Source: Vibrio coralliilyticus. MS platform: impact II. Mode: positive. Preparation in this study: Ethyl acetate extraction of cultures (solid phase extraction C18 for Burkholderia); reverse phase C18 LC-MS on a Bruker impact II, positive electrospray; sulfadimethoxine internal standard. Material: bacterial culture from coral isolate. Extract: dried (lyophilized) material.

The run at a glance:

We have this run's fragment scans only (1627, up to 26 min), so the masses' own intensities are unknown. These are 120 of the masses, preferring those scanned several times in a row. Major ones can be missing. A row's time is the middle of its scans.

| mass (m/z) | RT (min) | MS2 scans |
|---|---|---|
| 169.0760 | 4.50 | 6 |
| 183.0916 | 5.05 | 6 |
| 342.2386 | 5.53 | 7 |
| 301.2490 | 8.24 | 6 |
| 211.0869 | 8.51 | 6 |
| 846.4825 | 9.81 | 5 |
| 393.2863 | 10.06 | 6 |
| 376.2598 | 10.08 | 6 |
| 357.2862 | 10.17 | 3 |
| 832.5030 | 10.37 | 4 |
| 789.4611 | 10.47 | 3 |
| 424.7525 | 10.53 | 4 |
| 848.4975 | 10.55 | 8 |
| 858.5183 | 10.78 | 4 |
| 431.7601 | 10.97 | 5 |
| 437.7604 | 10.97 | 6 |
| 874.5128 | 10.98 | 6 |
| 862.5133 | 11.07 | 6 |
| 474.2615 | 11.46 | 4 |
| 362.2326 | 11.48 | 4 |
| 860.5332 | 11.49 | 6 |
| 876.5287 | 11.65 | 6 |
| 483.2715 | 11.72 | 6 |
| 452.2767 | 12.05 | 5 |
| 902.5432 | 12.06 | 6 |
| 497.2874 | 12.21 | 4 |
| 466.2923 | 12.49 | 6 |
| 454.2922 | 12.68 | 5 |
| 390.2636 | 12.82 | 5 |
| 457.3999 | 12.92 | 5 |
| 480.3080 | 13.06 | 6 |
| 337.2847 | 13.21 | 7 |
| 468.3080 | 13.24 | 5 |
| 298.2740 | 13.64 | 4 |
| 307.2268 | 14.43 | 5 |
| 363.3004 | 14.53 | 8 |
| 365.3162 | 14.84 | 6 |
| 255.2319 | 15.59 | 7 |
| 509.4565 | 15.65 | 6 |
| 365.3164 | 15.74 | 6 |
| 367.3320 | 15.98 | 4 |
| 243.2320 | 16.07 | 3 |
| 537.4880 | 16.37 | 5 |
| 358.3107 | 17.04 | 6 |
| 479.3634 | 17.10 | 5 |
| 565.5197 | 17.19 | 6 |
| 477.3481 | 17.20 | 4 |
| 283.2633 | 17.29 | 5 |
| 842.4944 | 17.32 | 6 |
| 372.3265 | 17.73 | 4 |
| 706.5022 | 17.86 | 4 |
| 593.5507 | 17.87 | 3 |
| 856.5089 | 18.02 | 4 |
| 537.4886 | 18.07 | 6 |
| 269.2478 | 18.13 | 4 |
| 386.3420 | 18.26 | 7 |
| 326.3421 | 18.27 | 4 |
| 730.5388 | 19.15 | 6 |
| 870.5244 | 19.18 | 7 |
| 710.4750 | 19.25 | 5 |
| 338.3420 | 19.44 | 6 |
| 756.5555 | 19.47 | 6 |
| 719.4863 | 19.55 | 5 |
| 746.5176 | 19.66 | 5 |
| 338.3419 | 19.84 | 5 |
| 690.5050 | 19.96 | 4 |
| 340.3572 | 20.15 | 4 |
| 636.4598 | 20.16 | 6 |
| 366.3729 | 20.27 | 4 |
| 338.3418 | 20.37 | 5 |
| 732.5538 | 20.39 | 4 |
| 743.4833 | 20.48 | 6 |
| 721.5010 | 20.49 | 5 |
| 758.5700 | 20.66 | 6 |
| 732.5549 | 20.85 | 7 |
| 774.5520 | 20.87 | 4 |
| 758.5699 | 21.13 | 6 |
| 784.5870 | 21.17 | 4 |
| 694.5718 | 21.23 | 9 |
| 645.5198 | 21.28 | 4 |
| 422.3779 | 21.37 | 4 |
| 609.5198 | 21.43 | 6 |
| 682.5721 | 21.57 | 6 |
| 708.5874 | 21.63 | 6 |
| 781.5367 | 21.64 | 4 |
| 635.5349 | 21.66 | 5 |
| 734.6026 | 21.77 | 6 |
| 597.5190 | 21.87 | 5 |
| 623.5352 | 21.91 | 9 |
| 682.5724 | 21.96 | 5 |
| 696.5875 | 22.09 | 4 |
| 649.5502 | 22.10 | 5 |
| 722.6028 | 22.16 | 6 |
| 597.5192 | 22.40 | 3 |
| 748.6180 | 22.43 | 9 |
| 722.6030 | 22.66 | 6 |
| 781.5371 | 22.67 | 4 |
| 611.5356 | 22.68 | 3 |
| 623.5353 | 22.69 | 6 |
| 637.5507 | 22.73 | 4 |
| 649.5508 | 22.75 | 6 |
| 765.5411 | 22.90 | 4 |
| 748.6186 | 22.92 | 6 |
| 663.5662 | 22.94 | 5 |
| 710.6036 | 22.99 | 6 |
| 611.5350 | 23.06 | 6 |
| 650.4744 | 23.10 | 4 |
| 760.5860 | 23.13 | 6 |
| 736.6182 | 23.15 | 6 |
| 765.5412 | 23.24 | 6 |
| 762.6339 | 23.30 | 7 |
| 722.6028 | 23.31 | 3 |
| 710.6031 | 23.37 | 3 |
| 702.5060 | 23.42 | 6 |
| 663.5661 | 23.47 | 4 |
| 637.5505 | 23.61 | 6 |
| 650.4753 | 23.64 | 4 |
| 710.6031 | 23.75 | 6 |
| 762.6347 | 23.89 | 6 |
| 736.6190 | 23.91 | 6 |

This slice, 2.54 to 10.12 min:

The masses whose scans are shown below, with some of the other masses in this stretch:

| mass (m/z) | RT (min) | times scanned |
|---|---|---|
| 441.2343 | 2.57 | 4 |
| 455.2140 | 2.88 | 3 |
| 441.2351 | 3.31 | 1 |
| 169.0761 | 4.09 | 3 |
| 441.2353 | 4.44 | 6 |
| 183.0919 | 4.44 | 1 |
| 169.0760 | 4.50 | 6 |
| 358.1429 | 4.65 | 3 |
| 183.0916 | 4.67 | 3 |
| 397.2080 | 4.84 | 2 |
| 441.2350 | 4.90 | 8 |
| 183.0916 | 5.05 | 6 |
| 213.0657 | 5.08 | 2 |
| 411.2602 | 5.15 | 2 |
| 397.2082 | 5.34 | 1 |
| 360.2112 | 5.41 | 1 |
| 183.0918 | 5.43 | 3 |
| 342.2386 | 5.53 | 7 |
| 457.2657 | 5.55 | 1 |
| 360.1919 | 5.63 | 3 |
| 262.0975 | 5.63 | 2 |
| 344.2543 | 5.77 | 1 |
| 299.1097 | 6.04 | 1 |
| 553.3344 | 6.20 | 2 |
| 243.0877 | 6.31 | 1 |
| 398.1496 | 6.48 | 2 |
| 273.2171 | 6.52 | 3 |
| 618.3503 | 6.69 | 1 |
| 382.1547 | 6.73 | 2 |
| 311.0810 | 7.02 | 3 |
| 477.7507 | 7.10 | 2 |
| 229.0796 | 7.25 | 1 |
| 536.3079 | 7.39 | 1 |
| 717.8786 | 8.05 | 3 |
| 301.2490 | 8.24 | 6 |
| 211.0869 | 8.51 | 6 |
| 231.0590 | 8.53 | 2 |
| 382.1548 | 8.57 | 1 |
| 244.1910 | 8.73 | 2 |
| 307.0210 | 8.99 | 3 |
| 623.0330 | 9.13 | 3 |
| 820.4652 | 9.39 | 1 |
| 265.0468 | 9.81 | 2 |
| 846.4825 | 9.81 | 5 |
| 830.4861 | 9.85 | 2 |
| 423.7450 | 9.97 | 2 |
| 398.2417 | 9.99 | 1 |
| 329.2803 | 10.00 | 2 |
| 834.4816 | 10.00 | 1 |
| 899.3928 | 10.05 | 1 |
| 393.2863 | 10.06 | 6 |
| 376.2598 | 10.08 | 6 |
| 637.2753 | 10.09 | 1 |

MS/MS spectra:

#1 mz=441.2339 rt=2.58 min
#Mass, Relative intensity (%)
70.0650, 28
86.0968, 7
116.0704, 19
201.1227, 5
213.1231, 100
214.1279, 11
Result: Ion C20H33N4O7+, likely [M+H]+ of C20H32N4O7; structure open. Class: Polypeptides.
Candidates for C20H32N4O7 [M+H]+, with the chance of each:
- CCC(C)C(NC(=O)C(N)CC(=O)O)C(=O)N1CCCC1C(=O)N1CCCC1C(=O)O (in silico): 0.04
- CC(C)CC(N)C(=O)NC(CC(=O)O)C(=O)N1CCCC1C(=O)N1CCCC1C(=O)O (in silico): 0.03
- CC(C)CC(NC(=O)C(N)CC(=O)O)C(=O)N1CCCC1C(=O)N1CCCC1C(=O)O (in silico): 0.03
- other: 0.90
Peak formulas, by exact mass:
- 70.0650: C4H8N+
- 86.0968: C5H12N+
- 116.0704: C5H10NO2+
- 201.1227: C9H17N2O3+
- 213.1231: C10H17N2O3+

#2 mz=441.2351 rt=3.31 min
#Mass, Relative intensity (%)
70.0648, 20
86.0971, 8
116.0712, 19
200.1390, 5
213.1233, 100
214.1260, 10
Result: Ion C20H33N4O7+, likely [M+H]+ of C20H32N4O7; structure open. Class: Polypeptides.
Candidates for C20H32N4O7 [M+H]+, with the chance of each:
- CCC(C)C(NC(=O)C(N)CC(=O)O)C(=O)N1CCCC1C(=O)N1CCCC1C(=O)O (in silico): 0.04
- CC(C)CC(N)C(=O)NC(CC(=O)O)C(=O)N1CCCC1C(=O)N1CCCC1C(=O)O (in silico): 0.03
- CC(C)CC(NC(=O)C(N)CC(=O)O)C(=O)N1CCCC1C(=O)N1CCCC1C(=O)O (in silico): 0.03
- other: 0.90
Peak formulas, by exact mass:
- 70.0648: C4H8N+
- 86.0971: C5H12N+
- 116.0712: C5H10NO2+
- 200.1390: C9H18N3O2+
- 213.1233: C10H17N2O3+

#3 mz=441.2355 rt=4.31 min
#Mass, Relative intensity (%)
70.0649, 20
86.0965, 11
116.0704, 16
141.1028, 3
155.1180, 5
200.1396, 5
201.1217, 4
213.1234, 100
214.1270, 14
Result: Ion C20H33N4O7+, likely [M+H]+ of C20H32N4O7; structure open. Class: Polypeptides.
Candidates for C20H32N4O7 [M+H]+, with the chance of each:
- CCC(C)C(NC(=O)C(N)CC(=O)O)C(=O)N1CCCC1C(=O)N1CCCC1C(=O)O (in silico): 0.04
- CC(C)CC(N)C(=O)NC(CC(=O)O)C(=O)N1CCCC1C(=O)N1CCCC1C(=O)O (in silico): 0.03
- CC(C)CC(NC(=O)C(N)CC(=O)O)C(=O)N1CCCC1C(=O)N1CCCC1C(=O)O (in silico): 0.03
- other: 0.90
Peak formulas, by exact mass:
- 70.0649: C4H8N+
- 86.0965: C5H12N+
- 116.0704: C5H10NO2+
- 155.1180: C8H15N2O+
- 200.1396: C9H18N3O2+
- 213.1234: C10H17N2O3+

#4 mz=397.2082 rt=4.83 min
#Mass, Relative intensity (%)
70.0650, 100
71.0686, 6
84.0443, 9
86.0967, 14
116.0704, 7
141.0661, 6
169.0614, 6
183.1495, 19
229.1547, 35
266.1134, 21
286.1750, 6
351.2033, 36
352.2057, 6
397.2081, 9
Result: Ion C18H29N4O6+, likely [M+H]+ of C18H28N4O6; structure open. Class: Polypeptides.
Candidates for C18H28N4O6 [M+H]+, with the chance of each:
- CCC(C)C(NC(=O)C1CCCN1C(=O)CNC(=O)C1CCC(=O)N1)C(=O)O (in silico): 0.11
- CC(C)CC(NC(=O)C1CCCN1C(=O)CNC(=O)C1CCC(=O)N1)C(=O)O (in silico): 0.03
- other: 0.86
Peak formulas, by exact mass:
- 70.0650: C4H8N+
- 84.0443: C4H6NO+
- 86.0967: C5H12N+
- 116.0704: C5H10NO2+
- 141.0661: C6H9N2O2+
- 169.0614: C7H9N2O3+
- 183.1495: C10H19N2O+
- 229.1547: C11H21N2O3+
- 266.1134: C12H16N3O4+
- 286.1750: C13H24N3O4+
- 351.2033: C17H27N4O4+ (CH2O2 lost)
- 397.2081: precursor

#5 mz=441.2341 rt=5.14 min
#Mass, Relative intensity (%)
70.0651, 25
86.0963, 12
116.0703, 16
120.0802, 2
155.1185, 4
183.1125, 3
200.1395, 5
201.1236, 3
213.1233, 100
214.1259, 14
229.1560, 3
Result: Ion C20H33N4O7+, likely [M+H]+ of C20H32N4O7; structure open. Class: Polypeptides.
Candidates for C20H32N4O7 [M+H]+, with the chance of each:
- CCC(C)C(NC(=O)C(N)CC(=O)O)C(=O)N1CCCC1C(=O)N1CCCC1C(=O)O (in silico): 0.04
- CC(C)CC(N)C(=O)NC(CC(=O)O)C(=O)N1CCCC1C(=O)N1CCCC1C(=O)O (in silico): 0.03
- CC(C)CC(NC(=O)C(N)CC(=O)O)C(=O)N1CCCC1C(=O)N1CCCC1C(=O)O (in silico): 0.03
- other: 0.90
Peak formulas, by exact mass:
- 70.0651: C4H8N+
- 86.0963: C5H12N+
- 116.0703: C5H10NO2+
- 155.1185: C8H15N2O+
- 200.1395: C9H18N3O2+
- 213.1233: C10H17N2O3+

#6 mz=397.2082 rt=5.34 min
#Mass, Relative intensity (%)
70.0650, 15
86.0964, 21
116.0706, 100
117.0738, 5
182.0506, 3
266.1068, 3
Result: Ion C18H29N4O6+, likely [M+H]+ of C18H28N4O6; structure open. Class: Polypeptides.
Candidates for C18H28N4O6 [M+H]+, with the chance of each:
- CC(C)CC(NC(=O)CNC(=O)C1CCC(=O)N1)C(=O)N1CCCC1C(=O)O (in silico): 0.14
- CCC(C)C(NC(=O)CNC(=O)C1CCC(=O)N1)C(=O)N1CCCC1C(=O)O (in silico): 0.06
- other: 0.80
Peak formulas, by exact mass:
- 70.0650: C4H8N+
- 86.0964: C5H12N+
- 116.0706: C5H10NO2+

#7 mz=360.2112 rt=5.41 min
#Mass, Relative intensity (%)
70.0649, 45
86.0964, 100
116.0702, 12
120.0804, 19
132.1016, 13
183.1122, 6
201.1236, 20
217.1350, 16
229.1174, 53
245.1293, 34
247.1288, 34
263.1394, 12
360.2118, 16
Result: Ion C16H30N3O6+, likely [M+H]+ of C16H29N3O6; structure open.
Candidates for C16H29N3O6 [M+H]+, with the chance of each:
- Ile-Asp-Ile, CCC(C)C(N)C(=O)NC(CC(=O)O)C(=O)NC(C(=O)O)C(C)CC: 0.13
- Leu-Asp-Ile, CCC(C)C(NC(=O)C(CC(=O)O)NC(=O)C(N)CC(C)C)C(=O)O: 0.08
- Ile-Asp-Leu, CCC(C)C(N)C(=O)NC(CC(=O)O)C(=O)NC(CC(C)C)C(=O)O: 0.06
- Leu-Asp-Leu, CC(C)CC(N)C(=O)NC(CC(=O)O)C(=O)NC(CC(C)C)C(=O)O: 0.06
- other: 0.67
Peak formulas, by exact mass:
- 70.0649: C4H8N+
- 86.0964: C5H12N+
- 116.0702: C5H10NO2+
- 120.0804: C8H10N+
- 132.1016: C6H14NO2+
- 183.1122: C9H15N2O2+
- 201.1236: C9H17N2O3+
- 229.1174: C10H17N2O4+
- 245.1293: C14H17N2O2+
- 247.1288: C10H19N2O5+
- 263.1394: C14H19N2O3+
- 360.2118: precursor

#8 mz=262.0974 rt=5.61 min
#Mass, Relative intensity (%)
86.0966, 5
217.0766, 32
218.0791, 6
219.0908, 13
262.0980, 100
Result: Tentatively 10H-indolo[3,2-b]quinoline-11-carboxamide, NC(=O)c1c2ccccc2nc2c1[nH]c1ccccc12 (C16H11N3O, [M+H]+).
Candidates for C16H11N3O [M+H]+, with the chance of each:
- 10H-indolo[3,2-b]quinoline-11-carboxamide, NC(=O)c1c2ccccc2nc2c1[nH]c1ccccc12: 0.64
- other: 0.36
Peak formulas, by exact mass:
- 217.0766: C15H9N2+ (CH3NO lost)
- 219.0908: C15H11N2+ (HNCO lost)
- 262.0980: precursor

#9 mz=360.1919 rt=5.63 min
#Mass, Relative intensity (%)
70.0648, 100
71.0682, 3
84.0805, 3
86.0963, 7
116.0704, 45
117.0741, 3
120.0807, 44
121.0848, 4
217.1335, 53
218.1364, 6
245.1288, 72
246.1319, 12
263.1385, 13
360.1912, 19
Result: Likely Phe-Pro-Pro, NC(Cc1ccccc1)C(=O)N1CCCC1C(=O)N1CCCC1C(=O)O or a close isomer (C19H25N3O4, [M+H]+). Class: Polypeptides.
Peak formulas, by exact mass:
- 70.0648: C4H8N+
- 86.0963: C5H12N+
- 116.0704: C5H10NO2+
- 120.0807: C8H10N+
- 217.1335: C13H17N2O+
- 245.1288: C14H17N2O2+
- 263.1385: C14H19N2O3+ (C5H7NO lost)
- 360.1912: precursor

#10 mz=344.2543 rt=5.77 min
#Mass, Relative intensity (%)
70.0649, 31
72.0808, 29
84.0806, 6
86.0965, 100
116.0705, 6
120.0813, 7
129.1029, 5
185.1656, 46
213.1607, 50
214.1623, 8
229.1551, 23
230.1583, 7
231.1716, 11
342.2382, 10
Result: Ion C17H34N3O4+, likely [M+H]+ of C17H33N3O4; structure open. Class: Polypeptides.
Candidates for C17H33N3O4 [M+H]+, with the chance of each:
- Val-Ile-Ile, CCC(C)C(NC(=O)C(NC(=O)C(N)C(C)C)C(C)CC)C(=O)O: 0.06
- Val-Ile-Leu, CCC(C)C(NC(=O)C(N)C(C)C)C(=O)NC(CC(C)C)C(=O)O: 0.04
- Val-Leu-Ile, CCC(C)C(NC(=O)C(CC(C)C)NC(=O)C(N)C(C)C)C(=O)O: 0.03
- other: 0.87
Peak formulas, by exact mass:
- 70.0649: C4H8N+
- 72.0808: C4H10N+
- 84.0806: C5H10N+
- 86.0965: C5H12N+
- 116.0705: C5H10NO2+
- 120.0813: C8H10N+
- 129.1029: C6H13N2O+
- 185.1656: C10H21N2O+
- 213.1607: C11H21N2O2+
- 229.1551: C11H21N2O3+

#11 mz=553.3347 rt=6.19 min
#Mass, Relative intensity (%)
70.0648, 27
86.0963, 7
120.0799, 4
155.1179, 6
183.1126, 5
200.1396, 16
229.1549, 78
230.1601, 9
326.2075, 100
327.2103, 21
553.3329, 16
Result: [M+H]+ of C26H44N6O7; a weak lead is CCC(C)C(NC(=O)C(N)CC(N)=O)C(=O)N1CCCC1C(=O)N1CCCC1C(=O)NC(CC(C)C)C(=O)O or something close to it. Class: Polypeptides.
Peak formulas, by exact mass:
- 70.0648: C4H8N+
- 86.0963: C5H12N+
- 120.0799: C8H10N+
- 155.1179: C8H15N2O+
- 183.1126: C9H15N2O2+
- 200.1396: C9H18N3O2+
- 229.1549: C11H21N2O3+
- 326.2075: C16H28N3O4+
- 553.3329: precursor

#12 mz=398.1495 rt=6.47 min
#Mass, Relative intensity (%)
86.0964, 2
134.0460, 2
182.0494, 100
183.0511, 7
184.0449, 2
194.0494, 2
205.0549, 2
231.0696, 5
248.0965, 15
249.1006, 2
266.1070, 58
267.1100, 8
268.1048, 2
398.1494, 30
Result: Tentatively 2-Methylthioribosyl-trans-zeatin, CSc1nc(NCC=C(C)CO)c2ncn(C3OC(CO)C(O)C3O)c2n1 (C16H23N5O5S, [M+H]+).
Candidates for C16H23N5O5S [M+H]+, with the chance of each:
- 2-Methylthioribosyl-trans-zeatin, CSc1nc(NCC=C(C)CO)c2ncn(C3OC(CO)C(O)C3O)c2n1: 0.69
- other: 0.31
Peak formulas, by exact mass:
- 182.0494: C6H8N5S+
- 248.0965: C11H14N5S+
- 266.1070: C11H16N5OS+
- 398.1494: precursor

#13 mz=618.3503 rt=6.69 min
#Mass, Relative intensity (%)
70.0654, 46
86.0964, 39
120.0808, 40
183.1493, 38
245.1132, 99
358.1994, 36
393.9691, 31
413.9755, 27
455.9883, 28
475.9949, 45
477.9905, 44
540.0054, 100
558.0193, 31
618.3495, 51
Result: Composition C31H48N5O8+; not identified further. A better scan would help confirm this. Some main peaks are unassigned, so the spectrum may be mixed.

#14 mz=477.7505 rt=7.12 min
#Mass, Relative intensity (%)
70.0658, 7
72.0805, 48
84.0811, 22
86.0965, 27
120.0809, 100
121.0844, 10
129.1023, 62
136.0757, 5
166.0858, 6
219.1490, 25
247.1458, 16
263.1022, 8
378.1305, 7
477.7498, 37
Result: By mass alone: 129.1023 C6H13N2O+, 120.0809 C8H10N+, 86.0965 C5H12N+, 84.0811 C5H10N+, 72.0805 C4H10N+, 70.0658 C4H8N+. Commonly read as 120.0809 (phenylalanine immonium), 86.0965 (leucine or isoleucine immonium), 84.0811 (lysine or pipecolate immonium), though other structures fit.

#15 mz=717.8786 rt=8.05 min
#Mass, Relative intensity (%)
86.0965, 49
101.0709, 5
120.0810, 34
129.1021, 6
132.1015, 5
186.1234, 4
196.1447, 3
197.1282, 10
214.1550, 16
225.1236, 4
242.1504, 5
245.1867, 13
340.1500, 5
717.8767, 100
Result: By mass alone: 129.1021 C6H13N2O+, 120.0810 C8H10N+, 101.0709 C4H9N2O+, 86.0965 C5H12N+. Commonly read as 120.0810 (phenylalanine immonium), 86.0965 (leucine or isoleucine immonium), though other structures fit.

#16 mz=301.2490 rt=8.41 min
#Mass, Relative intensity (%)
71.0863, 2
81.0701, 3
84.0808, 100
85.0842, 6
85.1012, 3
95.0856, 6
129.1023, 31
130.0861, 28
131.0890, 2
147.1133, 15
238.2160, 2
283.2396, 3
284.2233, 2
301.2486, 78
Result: Tentatively Lys-C10:0, CCCCCCCCCC(=O)NC(CCCCN)C(=O)O (C16H32N2O3, [M+H]+). Class: Carboxylic acids and derivatives.
Candidates for C16H32N2O3 [M+H]+, with the chance of each:
- Lys-C10:0, CCCCCCCCCC(=O)NC(CCCCN)C(=O)O: 0.56
- other: 0.44
Peak formulas, by exact mass:
- 84.0808: C5H10N+
- 95.0856: C7H11+
- 129.1023: C6H13N2O+
- 130.0861: C6H12NO2+
- 147.1133: C6H15N2O2+
- 301.2486: precursor

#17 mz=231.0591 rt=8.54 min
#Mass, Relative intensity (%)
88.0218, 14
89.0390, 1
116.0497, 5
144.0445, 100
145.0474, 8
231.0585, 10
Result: Tentatively 3-(4,5-dihydro-1,3-thiazole-2-carbonyl)-1H-indole, O=C(C1=NCCS1)c1c[nH]c2ccccc12 (C12H10N2OS, [M+H]+). Class: Indoles and derivatives.
Candidates for C12H10N2OS [M+H]+, with the chance of each:
- 3-(4,5-dihydro-1,3-thiazole-2-carbonyl)-1H-indole, O=C(C1=NCCS1)c1c[nH]c2ccccc12: 0.56
- other: 0.44
Peak formulas, by exact mass:
- 88.0218: C3H6NS+
- 116.0497: C8H6N+
- 144.0445: C9H6NO+ (C3H5NS lost)
- 231.0585: precursor

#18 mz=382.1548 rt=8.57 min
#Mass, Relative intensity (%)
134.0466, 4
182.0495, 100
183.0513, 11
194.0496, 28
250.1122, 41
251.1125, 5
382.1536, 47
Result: [M+H]+ of C16H23N5O4S, probably CSc1nc(NCC=C(C)C)c2ncn(C3OC(CO)C(O)C3O)c2n1. Class: Purine nucleosides.
Candidates for C16H23N5O4S [M+H]+, with the chance of each:
- CSc1nc(NCC=C(C)C)c2ncn(C3OC(CO)C(O)C3O)c2n1: 0.77
- other: 0.23
Peak formulas, by exact mass:
- 182.0495: C6H8N5S+
- 194.0496: C7H8N5S+
- 250.1122: C11H16N5S+ (piece *n1cnc2c(NCC=C(C)C)nc(SC)nc21)
- 382.1536: precursor

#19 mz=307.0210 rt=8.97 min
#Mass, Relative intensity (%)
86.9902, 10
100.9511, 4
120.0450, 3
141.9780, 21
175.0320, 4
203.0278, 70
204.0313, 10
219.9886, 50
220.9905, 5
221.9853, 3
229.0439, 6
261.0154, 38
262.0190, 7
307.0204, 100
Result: Tentatively O=C(O)C1CSC(c2csc(-c3ccccc3O)n2)=N1 (C13H10N2O3S2, [M+H]+). Class: Carboxylic acids and derivatives.
Candidates for C13H10N2O3S2 [M+H]+, with the chance of each:
- O=C(O)C1CSC(c2csc(-c3ccccc3O)n2)=N1: 0.53
- C=COc1ccc2nc(C3=NC(C(=O)O)CS3)sc2c1: 0.06
- O=C(O)C1CSC(C=Cc2nc3ccc(O)cc3s2)=N1: 0.03
- other: 0.38
Peak formulas, by exact mass:
- 86.9902: C3H3OS+
- 100.9511: C3HS2+
- 120.0450: C7H6NO+
- 141.9780: C5H4NS2+
- 175.0320: C9H7N2S+
- 203.0278: C10H7N2OS+
- 219.9886: C10H6NOS2+ (C3H5NO2 lost)
- 229.0439: C12H9N2OS+ (CH2O2S lost)
- 261.0154: C12H9N2OS2+ (CH2O2 lost)
- 307.0204: precursor

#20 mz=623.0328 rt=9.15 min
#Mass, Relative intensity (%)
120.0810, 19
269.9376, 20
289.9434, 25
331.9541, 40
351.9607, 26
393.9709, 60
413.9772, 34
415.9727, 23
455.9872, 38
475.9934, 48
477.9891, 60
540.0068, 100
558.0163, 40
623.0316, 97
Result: By mass alone: 120.0810 C8H10N+. Commonly read as 120.0810 (phenylalanine immonium), though other structures fit.

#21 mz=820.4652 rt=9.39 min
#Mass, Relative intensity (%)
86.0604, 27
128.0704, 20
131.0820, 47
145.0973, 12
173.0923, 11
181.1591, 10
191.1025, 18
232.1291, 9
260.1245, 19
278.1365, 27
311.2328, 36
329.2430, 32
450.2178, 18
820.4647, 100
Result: By mass alone: 173.0923 C7H13N2O3+, 145.0973 C6H13N2O2+, 131.0820 C5H11N2O2+, 128.0704 C6H10NO2+, 86.0604 C4H8NO+.

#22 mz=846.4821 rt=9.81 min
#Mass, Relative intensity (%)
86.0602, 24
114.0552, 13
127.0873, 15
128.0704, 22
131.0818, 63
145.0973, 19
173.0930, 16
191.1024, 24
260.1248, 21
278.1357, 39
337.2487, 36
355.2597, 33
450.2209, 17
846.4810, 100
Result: Best ion formula, uncertain: C38H68N7O14+.
Peak formulas, by exact mass:
- 86.0602: C4H8NO+
- 114.0552: C5H8NO2+
- 127.0873: C6H11N2O+
- 128.0704: C6H10NO2+
- 131.0818: C5H11N2O2+
- 145.0973: C6H13N2O2+
- 173.0930: C7H13N2O3+
- 191.1024: C7H15N2O4+
- 337.2487: C19H33N2O3+
- 846.4810: precursor

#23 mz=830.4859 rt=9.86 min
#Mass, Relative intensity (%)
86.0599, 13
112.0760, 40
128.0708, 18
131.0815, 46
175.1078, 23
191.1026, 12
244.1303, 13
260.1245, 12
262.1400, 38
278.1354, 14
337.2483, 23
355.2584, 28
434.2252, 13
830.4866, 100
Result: By mass alone: 131.0815 C5H11N2O2+, 128.0708 C6H10NO2+, 112.0760 C6H10NO+, 86.0599 C4H8NO+.

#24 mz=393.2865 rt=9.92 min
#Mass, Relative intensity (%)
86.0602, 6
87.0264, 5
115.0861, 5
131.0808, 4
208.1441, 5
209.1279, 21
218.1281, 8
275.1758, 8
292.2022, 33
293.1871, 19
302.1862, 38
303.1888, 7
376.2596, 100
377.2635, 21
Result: Tentatively CC(C)(C)C(=O)Nc1cc(NC(=O)C(C)(C)C)cc(NC(=O)C(C)(C)C)c1 (C21H33N3O3, [M+NH4]+). Class: Benzene and substituted derivatives.
Candidates for C21H33N3O3 [M+NH4]+, with the chance of each:
- CC(C)(C)C(=O)Nc1cc(NC(=O)C(C)(C)C)cc(NC(=O)C(C)(C)C)c1: 0.65
- N-[3,5-bis(2-methylbutanoylamino)phenyl]-2-methylbutanamide, CCC(C)C(=O)Nc1cc(NC(=O)C(C)CC)cc(NC(=O)C(C)CC)c1: 0.05
- other: 0.30
Peak formulas, by exact mass:
- 86.0602: C4H8NO+
- 115.0861: C5H11N2O+
- 131.0808: C5H11N2O2+
- 208.1441: C11H18N3O+
- 209.1279: C11H17N2O2+
- 218.1281: C12H16N3O+
- 275.1758: C16H23N2O2+
- 292.2022: C16H26N3O2+
- 293.1871: C16H25N2O3+
- 376.2596: C21H34N3O3+ (NH3 lost)

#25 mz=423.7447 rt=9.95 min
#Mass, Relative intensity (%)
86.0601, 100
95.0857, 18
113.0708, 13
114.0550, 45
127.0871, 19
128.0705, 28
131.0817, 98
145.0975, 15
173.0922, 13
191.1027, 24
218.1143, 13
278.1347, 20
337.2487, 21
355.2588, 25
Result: By mass alone: 173.0922 C7H13N2O3+, 145.0975 C6H13N2O2+, 131.0817 C5H11N2O2+, 128.0705 C6H10NO2+, 127.0871 C6H11N2O+, 114.0550 C5H8NO2+, 113.0708 C5H9N2O+, 95.0857 C7H11+, 86.0601 C4H8NO+.

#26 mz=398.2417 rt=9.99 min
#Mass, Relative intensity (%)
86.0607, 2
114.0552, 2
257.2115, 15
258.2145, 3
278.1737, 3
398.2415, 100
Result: Elutes with scan 24, and the two masses fit one molecule, C21H33N3O3, as [M+NH4]+ there and [M+Na]+ here. Tentatively CC(C)(C)C(=O)Nc1cc(NC(=O)C(C)(C)C)cc(NC(=O)C(C)(C)C)c1 (C21H33N3O3, [M+Na]+). Class: Benzene and substituted derivatives. Another ion of the same compound would help confirm this.
Peak formulas, by exact mass:
- 86.0607: C4H8NO+
- 114.0552: C5H8NO2+
- 257.2115: C15H29O3+
- 278.1737: C14H25NNaO3+
- 398.2415: precursor

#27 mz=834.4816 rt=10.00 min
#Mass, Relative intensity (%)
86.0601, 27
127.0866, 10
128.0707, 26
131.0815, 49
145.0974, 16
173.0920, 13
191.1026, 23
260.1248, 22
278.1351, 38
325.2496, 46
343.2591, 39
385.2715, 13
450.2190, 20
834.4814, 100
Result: By mass alone: 173.0920 C7H13N2O3+, 145.0974 C6H13N2O2+, 131.0815 C5H11N2O2+, 128.0707 C6H10NO2+, 127.0866 C6H11N2O+, 86.0601 C4H8NO+.

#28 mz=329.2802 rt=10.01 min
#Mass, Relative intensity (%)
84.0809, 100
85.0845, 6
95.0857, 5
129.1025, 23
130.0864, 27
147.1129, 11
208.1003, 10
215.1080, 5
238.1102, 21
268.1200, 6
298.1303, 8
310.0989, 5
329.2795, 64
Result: [M+H]+ of C18H36N2O3; a weak lead is Lauroyl Lysine, CCCCCCCCCCCC(=O)NCCCCC(N)C(=O)O or something close to it. Class: Carboxylic acids and derivatives.
Peak formulas, by exact mass:
- 84.0809: C5H10N+
- 95.0857: C7H11+
- 129.1025: C6H13N2O+
- 130.0864: C6H12NO2+
- 147.1129: C6H15N2O2+
- 329.2795: precursor

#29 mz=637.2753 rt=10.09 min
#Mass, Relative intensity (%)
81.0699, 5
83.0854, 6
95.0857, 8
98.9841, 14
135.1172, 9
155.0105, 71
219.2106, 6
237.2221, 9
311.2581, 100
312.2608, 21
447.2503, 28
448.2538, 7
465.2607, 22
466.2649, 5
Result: By mass alone: 135.1172 C10H15+, 95.0857 C7H11+, 83.0854 C6H11+, 81.0699 C6H9+.

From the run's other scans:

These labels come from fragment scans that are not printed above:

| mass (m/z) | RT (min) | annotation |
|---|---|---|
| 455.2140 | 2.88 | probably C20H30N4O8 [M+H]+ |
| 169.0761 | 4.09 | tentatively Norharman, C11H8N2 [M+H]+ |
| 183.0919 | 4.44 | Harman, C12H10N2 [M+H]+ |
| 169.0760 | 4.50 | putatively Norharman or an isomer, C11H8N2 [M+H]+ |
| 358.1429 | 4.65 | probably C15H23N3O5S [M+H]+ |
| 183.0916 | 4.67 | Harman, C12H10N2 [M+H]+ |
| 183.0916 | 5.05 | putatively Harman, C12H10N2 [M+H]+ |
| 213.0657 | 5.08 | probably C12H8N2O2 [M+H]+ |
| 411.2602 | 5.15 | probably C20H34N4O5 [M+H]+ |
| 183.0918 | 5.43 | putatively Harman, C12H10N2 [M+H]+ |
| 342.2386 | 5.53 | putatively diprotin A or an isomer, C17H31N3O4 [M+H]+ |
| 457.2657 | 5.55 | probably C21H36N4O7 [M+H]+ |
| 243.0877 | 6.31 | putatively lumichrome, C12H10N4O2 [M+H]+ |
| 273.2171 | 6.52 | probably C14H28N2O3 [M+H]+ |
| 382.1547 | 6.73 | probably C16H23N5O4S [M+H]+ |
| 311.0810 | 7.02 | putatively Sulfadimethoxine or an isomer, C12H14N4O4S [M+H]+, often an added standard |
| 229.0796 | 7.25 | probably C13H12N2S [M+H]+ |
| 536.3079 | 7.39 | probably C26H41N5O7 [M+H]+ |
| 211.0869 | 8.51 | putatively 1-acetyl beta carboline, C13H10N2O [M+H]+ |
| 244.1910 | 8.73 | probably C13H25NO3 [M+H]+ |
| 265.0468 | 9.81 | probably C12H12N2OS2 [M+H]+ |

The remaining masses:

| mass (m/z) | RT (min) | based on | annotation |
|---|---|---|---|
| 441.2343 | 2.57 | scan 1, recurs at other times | probably C20H32N4O7 [M+H]+ (perhaps background, or a peak's tail) |
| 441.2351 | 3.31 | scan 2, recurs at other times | probably C20H32N4O7 [M+H]+ (perhaps background, or a peak's tail) |
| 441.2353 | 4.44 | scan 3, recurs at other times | probably C20H32N4O7 [M+H]+ (perhaps background, or a peak's tail) |
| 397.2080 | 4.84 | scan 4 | probably C18H28N4O6 [M+H]+ |
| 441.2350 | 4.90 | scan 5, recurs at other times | probably C20H32N4O7 [M+H]+ (perhaps background, or a peak's tail) |
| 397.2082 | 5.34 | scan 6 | probably C18H28N4O6 [M+H]+ |
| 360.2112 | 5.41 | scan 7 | probably C16H29N3O6 [M+H]+ |
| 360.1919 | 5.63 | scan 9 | likely Phe-Pro-Pro or an isomer, C19H25N3O4 [M+H]+ |
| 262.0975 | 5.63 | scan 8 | tentatively 10H-indolo[3,2-b]quinoline-11-carboxamide, C16H11N3O [M+H]+ |
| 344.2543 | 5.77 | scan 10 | probably C17H33N3O4 [M+H]+ |
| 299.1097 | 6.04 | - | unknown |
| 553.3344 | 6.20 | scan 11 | tentatively CCC(C)C(NC(=O)C(N)CC(N)=O)C(=O)N1CCCC1C(=O)N1CCCC1C(=O)NC(CC(C)C)C(=O)O or an isomer, C26H44N6O7 [M+H]+ |
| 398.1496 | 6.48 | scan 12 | tentatively 2-Methylthioribosyl-trans-zeatin, C16H23N5O5S [M+H]+ |
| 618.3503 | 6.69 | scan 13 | probably C31H48N5O8+ (the spectrum may be mixed) |
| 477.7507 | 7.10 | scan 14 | unknown |
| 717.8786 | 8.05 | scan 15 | unknown |
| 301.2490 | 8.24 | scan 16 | tentatively Lys-C10:0, C16H32N2O3 [M+H]+ |
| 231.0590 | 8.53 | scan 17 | tentatively 3-(4,5-dihydro-1,3-thiazole-2-carbonyl)-1H-indole, C12H10N2OS [M+H]+ |
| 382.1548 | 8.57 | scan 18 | likely CSc1nc(NCC=C(C)C)c2ncn(C3OC(CO)C(O)C3O)c2n1, C16H23N5O4S [M+H]+ |
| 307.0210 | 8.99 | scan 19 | tentatively O=C(O)C1CSC(c2csc(-c3ccccc3O)n2)=N1, C13H10N2O3S2 [M+H]+ |
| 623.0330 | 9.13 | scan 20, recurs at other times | unknown (perhaps background, or a peak's tail) |
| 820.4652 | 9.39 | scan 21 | unknown |
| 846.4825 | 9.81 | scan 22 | tentatively C38H68N7O14+ |
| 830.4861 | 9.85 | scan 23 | unknown |
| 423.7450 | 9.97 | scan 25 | unknown |
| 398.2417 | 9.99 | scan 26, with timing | probably [M+Na]+ of the molecule that gives 393.2863 (C21H33N3O3), usually a lab contaminant |
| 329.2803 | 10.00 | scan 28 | tentatively Lauroyl Lysine or an isomer, C18H36N2O3 [M+H]+ |
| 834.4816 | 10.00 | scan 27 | unknown |
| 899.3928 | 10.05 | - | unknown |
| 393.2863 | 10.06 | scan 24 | tentatively CC(C)(C)C(=O)Nc1cc(NC(=O)C(C)(C)C)cc(NC(=O)C(C)(C)C)c1, C21H33N3O3 [M+NH4]+, usually a lab contaminant |
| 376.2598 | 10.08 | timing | probably [M+H]+ of the molecule that gives 393.2863 (C21H33N3O3), usually a lab contaminant |
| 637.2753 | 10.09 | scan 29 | unknown |

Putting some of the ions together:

- At 10.06 min, 3 masses probably come from one molecule, tentatively CC(C)(C)C(=O)Nc1cc(NC(=O)C(C)(C)C)cc(NC(=O)C(C)(C)C)c1 (C21H33N3O3), usually a lab contaminant: 393.2863 [M+NH4]+, 376.2598 [M+H]+ and 398.2417 [M+Na]+.